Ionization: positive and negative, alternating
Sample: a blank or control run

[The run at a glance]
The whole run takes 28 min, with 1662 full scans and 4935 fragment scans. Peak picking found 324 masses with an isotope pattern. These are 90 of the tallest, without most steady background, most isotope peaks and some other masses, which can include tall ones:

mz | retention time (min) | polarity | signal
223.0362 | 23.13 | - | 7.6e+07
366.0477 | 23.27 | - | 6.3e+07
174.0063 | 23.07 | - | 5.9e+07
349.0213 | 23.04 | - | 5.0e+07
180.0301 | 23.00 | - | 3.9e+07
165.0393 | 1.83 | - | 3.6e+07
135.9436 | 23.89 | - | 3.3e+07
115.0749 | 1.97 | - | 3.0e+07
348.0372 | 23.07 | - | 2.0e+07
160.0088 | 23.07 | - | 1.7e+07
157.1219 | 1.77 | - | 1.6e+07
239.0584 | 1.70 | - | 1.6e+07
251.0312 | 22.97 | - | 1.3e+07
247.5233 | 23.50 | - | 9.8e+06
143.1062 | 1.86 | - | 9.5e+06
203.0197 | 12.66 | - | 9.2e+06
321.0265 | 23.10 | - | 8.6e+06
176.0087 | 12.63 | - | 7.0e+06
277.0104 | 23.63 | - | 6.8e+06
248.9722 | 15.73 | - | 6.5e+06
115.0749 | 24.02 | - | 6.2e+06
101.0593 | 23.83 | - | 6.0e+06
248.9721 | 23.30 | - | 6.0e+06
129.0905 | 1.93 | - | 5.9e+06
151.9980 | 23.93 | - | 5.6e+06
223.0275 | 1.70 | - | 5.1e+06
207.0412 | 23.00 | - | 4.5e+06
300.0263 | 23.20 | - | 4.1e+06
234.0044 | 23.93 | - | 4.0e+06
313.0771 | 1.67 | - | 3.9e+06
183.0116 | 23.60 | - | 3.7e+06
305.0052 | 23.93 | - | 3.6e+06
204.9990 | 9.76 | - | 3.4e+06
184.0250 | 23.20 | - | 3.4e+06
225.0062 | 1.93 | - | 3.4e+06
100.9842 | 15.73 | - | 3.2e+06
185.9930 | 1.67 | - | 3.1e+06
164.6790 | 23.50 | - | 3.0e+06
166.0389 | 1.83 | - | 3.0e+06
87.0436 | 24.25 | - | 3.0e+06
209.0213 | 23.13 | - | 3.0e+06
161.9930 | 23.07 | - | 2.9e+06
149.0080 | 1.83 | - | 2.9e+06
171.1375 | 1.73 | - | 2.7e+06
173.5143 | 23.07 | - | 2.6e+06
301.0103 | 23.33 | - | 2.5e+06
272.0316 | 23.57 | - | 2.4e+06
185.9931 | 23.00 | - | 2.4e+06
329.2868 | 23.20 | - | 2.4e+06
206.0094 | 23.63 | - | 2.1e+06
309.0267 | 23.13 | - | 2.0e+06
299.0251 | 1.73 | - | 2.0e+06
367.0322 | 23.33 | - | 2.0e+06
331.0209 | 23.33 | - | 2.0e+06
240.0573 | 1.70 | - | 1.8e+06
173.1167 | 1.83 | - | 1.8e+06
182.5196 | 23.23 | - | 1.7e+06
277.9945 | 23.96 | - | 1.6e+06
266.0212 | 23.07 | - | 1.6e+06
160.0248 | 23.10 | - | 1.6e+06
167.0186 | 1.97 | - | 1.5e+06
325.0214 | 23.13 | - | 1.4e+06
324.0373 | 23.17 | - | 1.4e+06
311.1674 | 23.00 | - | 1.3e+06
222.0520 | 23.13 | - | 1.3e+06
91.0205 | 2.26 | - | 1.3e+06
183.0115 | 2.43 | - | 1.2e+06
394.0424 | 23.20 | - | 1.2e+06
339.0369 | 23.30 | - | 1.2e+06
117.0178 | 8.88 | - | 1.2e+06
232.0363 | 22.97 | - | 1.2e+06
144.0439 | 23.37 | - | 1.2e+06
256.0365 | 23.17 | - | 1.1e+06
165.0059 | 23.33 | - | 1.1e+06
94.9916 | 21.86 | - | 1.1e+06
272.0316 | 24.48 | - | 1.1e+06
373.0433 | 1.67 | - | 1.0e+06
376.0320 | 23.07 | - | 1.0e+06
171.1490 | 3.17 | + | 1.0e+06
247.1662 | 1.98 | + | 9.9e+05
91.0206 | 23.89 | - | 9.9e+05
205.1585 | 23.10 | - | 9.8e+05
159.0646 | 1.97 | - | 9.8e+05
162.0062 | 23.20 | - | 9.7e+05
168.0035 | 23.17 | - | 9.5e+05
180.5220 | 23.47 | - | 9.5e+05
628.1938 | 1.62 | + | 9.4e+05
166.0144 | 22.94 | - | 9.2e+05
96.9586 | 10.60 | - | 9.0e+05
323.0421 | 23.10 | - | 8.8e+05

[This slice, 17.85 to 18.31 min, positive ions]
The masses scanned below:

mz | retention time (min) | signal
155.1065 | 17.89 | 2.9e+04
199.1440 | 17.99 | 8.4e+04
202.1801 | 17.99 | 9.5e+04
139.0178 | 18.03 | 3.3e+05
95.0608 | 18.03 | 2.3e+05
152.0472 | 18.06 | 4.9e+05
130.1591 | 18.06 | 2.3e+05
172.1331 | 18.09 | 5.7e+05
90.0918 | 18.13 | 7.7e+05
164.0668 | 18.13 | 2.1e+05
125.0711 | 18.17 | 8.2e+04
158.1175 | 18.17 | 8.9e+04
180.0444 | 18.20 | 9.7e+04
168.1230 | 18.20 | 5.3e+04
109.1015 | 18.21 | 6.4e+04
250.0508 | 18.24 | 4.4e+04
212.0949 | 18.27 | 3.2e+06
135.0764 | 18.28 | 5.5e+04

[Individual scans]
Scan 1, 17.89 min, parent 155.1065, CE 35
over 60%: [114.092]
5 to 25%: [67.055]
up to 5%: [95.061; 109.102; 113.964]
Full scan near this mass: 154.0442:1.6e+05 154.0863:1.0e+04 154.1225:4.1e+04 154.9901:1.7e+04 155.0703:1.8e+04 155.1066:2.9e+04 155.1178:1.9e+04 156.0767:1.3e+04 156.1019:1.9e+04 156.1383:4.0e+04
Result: Composition C9H15O2+; not identified further. This ion alone may not settle the call. Much of the strong signal is not assigned to this ion. The spectrum may be mixed.

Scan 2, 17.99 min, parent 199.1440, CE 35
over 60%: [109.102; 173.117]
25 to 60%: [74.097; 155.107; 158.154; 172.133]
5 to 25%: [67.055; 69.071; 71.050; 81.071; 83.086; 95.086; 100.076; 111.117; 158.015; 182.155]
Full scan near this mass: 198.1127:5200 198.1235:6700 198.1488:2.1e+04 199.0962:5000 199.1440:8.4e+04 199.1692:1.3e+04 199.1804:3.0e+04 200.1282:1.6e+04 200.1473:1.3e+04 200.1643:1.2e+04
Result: Composition C10H19N2O2+; not identified further. (p = 0.96).
Fragment ions:
- m/z 67.055 C5H7+ loss of C5H12N2O2
- m/z 69.071 C5H9+ loss of C5H10N2O2
- m/z 71.050 C4H7O+ loss of C6H12N2O
- m/z 74.097 C4H12N+ loss of C6H7NO2
- m/z 81.071 C6H9+ loss of C4H10N2O2
- m/z 83.086 C6H11+ loss of C4H8N2O2
- m/z 95.086 C7H11+ loss of C3H8N2O2
- m/z 100.076 C5H10NO+ loss of C5H9NO
- m/z 109.102 C8H13+ loss of C2H6N2O2
- m/z 111.117 C8H15+ loss of C2H4N2O2
- m/z 155.107 C9H15O2+ loss of CH4N2
- m/z 172.133 C9H18NO2+ loss of HCN

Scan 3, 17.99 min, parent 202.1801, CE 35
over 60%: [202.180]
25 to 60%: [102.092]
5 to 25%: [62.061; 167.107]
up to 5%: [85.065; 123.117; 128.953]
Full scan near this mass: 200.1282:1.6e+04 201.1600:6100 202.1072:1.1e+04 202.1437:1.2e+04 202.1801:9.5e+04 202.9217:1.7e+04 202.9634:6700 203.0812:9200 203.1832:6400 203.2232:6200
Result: Tentatively 4-Hydroxy-1-(2-hydroxyethyl)-2,2,6,6-tetramethylpiperidine, CC1(C)CC(O)CC(C)(C)N1CCO or a related isomer (C11H23NO2, [M+H]+). (p = 0.52). Likely class: Piperidines.
Candidates for C11H23NO2 [M+H]+, with the chance of each:
- 4-Hydroxy-1-(2-hydroxyethyl)-2,2,6,6-tetramethylpiperidine, CC1(C)CC(O)CC(C)(C)N1CCO (0.39)
- 1-(2-hydroxyethyl)-2,2,5,6-tetramethylpiperidin-4-ol, CC1C(O)CC(C)(C)N(CCO)C1C (0.04)
- 1-(2-hydroxyethyl)-2,2,5,5-tetramethylpiperidin-4-ol, CC1(C)CN(CCO)C(C)(C)CC1O (0.04)
- other (0.53)
Fragment ions:
- m/z 62.061 C2H8NO+ loss of C9H16O
- m/z 85.065 C5H9O+ loss of C6H15NO
- m/z 102.092 C5H12NO+ loss of C6H12O
- m/z 123.117 C9H15+
- m/z 202.180 C11H24NO2+ (precursor)

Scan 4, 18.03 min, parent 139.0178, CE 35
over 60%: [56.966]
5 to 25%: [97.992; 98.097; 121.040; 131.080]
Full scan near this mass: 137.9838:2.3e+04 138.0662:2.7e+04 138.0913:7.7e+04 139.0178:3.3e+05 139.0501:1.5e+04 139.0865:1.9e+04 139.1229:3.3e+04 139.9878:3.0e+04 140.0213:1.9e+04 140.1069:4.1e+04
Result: Likely inorganic or metal-containing ion. This scan alone may not settle the call. (p = 0.78)

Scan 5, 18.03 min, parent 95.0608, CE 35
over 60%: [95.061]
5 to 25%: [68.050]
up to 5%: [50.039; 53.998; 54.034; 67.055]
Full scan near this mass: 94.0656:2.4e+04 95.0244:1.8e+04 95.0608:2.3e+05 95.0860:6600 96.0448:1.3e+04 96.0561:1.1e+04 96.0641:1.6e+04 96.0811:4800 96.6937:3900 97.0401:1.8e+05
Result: Ion C5H7N2+, likely [M+H]+ of C5H6N2; structure open. (p = 0.75).
Fragment ions:
- m/z 54.034 C3H4N+ loss of C2H3N
- m/z 68.050 C4H6N+ loss of HCN
- m/z 95.061 C5H7N2+ (precursor)

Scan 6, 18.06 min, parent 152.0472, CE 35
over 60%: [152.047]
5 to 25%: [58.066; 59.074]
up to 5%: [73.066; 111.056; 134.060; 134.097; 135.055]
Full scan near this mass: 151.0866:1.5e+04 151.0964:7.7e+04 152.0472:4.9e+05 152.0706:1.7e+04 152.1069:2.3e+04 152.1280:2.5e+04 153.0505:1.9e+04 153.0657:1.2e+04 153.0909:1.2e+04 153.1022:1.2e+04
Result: Tentatively Caprolactam, OC1=NCCCCC1 (C6H11NO, [M+K]+). This ion alone may not settle the call. (p = 0.65).
Fragment ions:
- m/z 58.066 C3H8N+ loss of C3H3KO
- m/z 73.066 C4H9O+ loss of C2H2KN
- m/z 152.047 C6H11KNO+ (precursor)

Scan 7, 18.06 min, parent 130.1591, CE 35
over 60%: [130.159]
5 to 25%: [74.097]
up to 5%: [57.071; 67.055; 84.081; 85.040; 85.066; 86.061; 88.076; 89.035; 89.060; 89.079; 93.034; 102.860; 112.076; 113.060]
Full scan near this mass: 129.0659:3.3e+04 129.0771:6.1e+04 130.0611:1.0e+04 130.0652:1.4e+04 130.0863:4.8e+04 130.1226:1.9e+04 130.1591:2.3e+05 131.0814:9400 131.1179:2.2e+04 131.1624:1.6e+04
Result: Composition C8H20N+; not identified further.

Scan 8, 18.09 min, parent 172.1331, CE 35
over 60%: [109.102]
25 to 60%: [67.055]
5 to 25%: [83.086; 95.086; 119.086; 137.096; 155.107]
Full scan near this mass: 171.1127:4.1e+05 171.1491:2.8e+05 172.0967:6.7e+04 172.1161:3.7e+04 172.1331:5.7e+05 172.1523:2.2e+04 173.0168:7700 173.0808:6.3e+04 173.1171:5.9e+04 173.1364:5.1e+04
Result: Composition C9H18NO2+; not identified further. (p = 1.00).
Fragment ions:
- m/z 67.055 C5H7+ loss of C4H11NO2
- m/z 83.086 C6H11+ loss of C3H7NO2
- m/z 95.086 C7H11+ loss of C2H7NO2
- m/z 109.102 C8H13+ loss of CH5NO2
- m/z 119.086 C9H11+ loss of 2 H2O + NH3
- m/z 137.096 C9H13O+ loss of H2O + NH3
- m/z 155.107 C9H15O2+ loss of NH3

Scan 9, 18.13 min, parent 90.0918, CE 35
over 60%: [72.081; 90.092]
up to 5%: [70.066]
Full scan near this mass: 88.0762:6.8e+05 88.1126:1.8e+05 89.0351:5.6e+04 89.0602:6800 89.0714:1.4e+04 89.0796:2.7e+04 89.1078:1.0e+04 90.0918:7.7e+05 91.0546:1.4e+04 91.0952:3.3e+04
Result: Tentatively Dimethylethanolamine, CN(C)CCO or a related isomer (C4H11NO, [M+H]+). (p = 0.52). Likely class: Organonitrogen compounds.
Candidates for C4H11NO [M+H]+, with the chance of each:
- Dimethylethanolamine, CN(C)CCO (0.45)
- other (0.55)
Fragment ions:
- m/z 72.081 C4H10N+ loss of H2O
- m/z 90.092 C4H12NO+ (precursor)

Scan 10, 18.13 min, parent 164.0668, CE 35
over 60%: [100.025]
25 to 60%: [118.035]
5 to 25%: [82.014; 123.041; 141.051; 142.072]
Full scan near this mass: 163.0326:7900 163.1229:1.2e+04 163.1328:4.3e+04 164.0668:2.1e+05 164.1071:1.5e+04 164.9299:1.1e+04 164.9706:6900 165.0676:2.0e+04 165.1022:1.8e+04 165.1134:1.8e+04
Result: Reads as magnesium adduct ion (MgC6H10N3O+). (p = 0.56)

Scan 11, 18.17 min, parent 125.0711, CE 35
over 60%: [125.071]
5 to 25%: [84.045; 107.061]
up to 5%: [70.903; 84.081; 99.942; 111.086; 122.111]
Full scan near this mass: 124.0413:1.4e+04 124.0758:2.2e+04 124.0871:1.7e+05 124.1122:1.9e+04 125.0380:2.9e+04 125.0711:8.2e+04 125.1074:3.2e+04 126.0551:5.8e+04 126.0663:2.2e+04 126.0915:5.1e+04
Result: Best ion formula, uncertain: C6H9N2O+. This scan alone may not settle the call. (p = 0.76) The spectrum may be mixed.
Candidates for C6H8N2O [M+H]+, with the chance of each:
- 2,4-dihydro-1H-pyrrolo[1,2-b]pyrazol-4-ol, OC1C=CN2NCC=C12 (0.05)
- 3-hydroxyhexanedinitrile, N#CCCC(O)CC#N (0.03)
- N-(2-formylprop-2-enylidene)ethanimidamide, C=C(C=O)C=NC(C)=N (0.03)
- other (0.89)
Fragment ions:
- m/z 84.045 C4H6NO+ loss of C2H3N
- m/z 107.061 C6H7N2+ loss of H2O
- m/z 125.071 C6H9N2O+ (precursor)

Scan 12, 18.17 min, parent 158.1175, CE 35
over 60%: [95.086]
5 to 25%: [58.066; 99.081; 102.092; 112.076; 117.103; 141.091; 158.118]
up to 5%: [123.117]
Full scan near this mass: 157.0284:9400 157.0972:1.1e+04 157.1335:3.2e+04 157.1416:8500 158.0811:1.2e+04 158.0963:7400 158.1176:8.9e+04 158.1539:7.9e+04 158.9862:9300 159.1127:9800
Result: Composition C8H16NO2+; not identified further. (p = 1.00).
Candidates for C8H15NO2 [M+H]+, with the chance of each:
- tranexamic acid, NCC1CCC(C(=O)O)CC1 (0.25)
- other (0.75)
Fragment ions:
- m/z 95.086 C7H11+ loss of CH5NO2
- m/z 99.081 C6H11O+ loss of C2H5NO
- m/z 141.091 C8H13O2+ loss of NH3
- m/z 158.118 C8H16NO2+ (precursor)

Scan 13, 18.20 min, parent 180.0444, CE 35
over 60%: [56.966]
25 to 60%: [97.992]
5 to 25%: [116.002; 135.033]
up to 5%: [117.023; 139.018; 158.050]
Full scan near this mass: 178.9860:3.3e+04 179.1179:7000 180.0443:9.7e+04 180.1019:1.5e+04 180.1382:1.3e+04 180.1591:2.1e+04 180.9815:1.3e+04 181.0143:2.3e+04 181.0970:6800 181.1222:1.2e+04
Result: Reads as calcium adduct ion (CaC6H10N3O+). (p = 0.90)

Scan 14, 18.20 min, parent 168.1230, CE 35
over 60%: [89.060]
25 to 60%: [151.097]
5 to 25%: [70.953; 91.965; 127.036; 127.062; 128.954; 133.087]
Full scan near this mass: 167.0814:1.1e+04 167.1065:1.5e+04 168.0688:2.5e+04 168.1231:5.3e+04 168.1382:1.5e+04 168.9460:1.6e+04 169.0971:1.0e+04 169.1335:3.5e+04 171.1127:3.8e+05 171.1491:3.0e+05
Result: Tentatively Triethylene glycol, OCCOCCOCCO or a related isomer (C6H14O4, [M+NH4]+). (p = 0.52) Likely class: Organooxygen compounds. The spectrum may be mixed.
Candidates for C6H14O4 [M+NH4]+, with the chance of each:
- Triethylene glycol, OCCOCCOCCO (0.47)
- other (0.53)
Fragment ions:
- m/z 89.060 C4H9O2+
- m/z 133.087 C6H13O3+ loss of H2O + NH3
- m/z 151.097 C6H15O4+ loss of NH3

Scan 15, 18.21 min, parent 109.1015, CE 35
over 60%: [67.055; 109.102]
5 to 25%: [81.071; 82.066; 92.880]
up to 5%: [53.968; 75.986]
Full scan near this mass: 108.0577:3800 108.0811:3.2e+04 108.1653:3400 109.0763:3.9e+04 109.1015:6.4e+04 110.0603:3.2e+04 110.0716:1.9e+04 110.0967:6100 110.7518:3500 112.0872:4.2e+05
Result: Composition C8H13+; not identified further. (p = 0.99).
Fragment ions:
- m/z 67.055 C5H7+ loss of C3H6
- m/z 81.071 C6H9+ loss of C2H4
- m/z 109.102 C8H13+ (precursor)

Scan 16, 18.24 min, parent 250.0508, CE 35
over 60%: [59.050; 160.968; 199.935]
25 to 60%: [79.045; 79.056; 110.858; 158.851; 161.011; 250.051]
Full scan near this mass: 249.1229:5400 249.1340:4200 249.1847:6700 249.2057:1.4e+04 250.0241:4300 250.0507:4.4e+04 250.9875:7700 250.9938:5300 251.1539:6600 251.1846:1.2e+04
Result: Best ion formula, uncertain: C7H17KNO4S+. This ion alone may not settle the call.

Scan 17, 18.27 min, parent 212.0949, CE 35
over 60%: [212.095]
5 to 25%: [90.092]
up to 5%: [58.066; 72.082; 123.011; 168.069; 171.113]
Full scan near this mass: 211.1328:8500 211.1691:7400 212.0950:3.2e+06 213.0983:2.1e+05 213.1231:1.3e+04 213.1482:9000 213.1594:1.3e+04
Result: Composition C7H18NO4S+; not identified further. (p = 1.00). Likely class: Organic sulfonic acids and derivatives.
Fragment ions:
- m/z 58.066 C3H8N+ loss of C4H10O4S
- m/z 72.082 C4H10N+ loss of C3H8O4S
- m/z 90.092 C4H12NO+ loss of C3H6O3S
- m/z 123.011 C3H7O3S+ loss of C4H11NO
- m/z 168.069 C5H14NO3S+ loss of C2H4O
- m/z 212.095 C7H18NO4S+ (precursor)

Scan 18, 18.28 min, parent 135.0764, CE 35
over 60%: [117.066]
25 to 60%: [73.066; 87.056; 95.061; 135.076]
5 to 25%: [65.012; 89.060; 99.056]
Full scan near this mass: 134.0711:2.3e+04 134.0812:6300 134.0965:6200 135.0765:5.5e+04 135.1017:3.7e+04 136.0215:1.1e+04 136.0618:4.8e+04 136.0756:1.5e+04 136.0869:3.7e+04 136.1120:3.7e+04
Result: Ion C4H11N2O3+, likely [M+H]+ of C4H10N2O3; structure open. (p = 0.71).
Fragment ions:
- m/z 87.056 C3H7N2O+ loss of CH4O2
- m/z 99.056 C4H7N2O+ loss of 2 H2O
- m/z 117.066 C4H9N2O2+ loss of H2O
- m/z 135.076 C4H11N2O3+ (precursor)

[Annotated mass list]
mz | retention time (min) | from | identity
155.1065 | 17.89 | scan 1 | probably C9H15O2+ (the spectrum may be mixed)
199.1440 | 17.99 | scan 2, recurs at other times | C10H19N2O2+ (perhaps background, or a peak's tail)
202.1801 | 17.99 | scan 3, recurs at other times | tentatively 4-Hydroxy-1-(2-hydroxyethyl)-2,2,6,6-tetramethylpiperidine or an isomer, C11H23NO2 [M+H]+, usually a lab contaminant (perhaps background, or a peak's tail)
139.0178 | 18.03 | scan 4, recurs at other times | probably an inorganic or metal-containing ion (perhaps background, or a peak's tail)
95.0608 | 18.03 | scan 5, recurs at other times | probably C5H6N2 [M+H]+ (perhaps background, or a peak's tail)
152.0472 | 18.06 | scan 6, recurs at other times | tentatively Caprolactam, C6H11NO [M+K]+, usually a lab contaminant (perhaps background, or a peak's tail)
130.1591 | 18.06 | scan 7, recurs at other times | probably C8H20N+ (perhaps background, or a peak's tail)
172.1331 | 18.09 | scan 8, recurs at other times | C9H18NO2+ (perhaps background, or a peak's tail)
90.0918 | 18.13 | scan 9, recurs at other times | tentatively Dimethylethanolamine or an isomer, C4H11NO [M+H]+ (perhaps background, or a peak's tail)
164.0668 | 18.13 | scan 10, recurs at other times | probably a magnesium adduct ion (perhaps background, or a peak's tail)
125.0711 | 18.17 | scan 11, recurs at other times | tentatively C6H9N2O+ (the spectrum may be mixed) (perhaps background, or a peak's tail)
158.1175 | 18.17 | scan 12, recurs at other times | C8H16NO2+ (perhaps background, or a peak's tail)
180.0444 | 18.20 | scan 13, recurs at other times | probably a calcium adduct ion (perhaps background, or a peak's tail)
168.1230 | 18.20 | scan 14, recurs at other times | tentatively Triethylene glycol or an isomer, C6H14O4 [M+NH4]+ (the spectrum may be mixed), usually a lab contaminant (perhaps background, or a peak's tail)
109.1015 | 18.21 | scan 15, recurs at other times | C8H13+ (perhaps background, or a peak's tail)
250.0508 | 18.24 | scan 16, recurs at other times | tentatively C7H17KNO4S+ (perhaps background, or a peak's tail)
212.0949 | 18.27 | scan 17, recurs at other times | C7H18NO4S+ (perhaps background, or a peak's tail)
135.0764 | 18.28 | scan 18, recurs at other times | probably C4H10N2O3 [M+H]+ (perhaps background, or a peak's tail)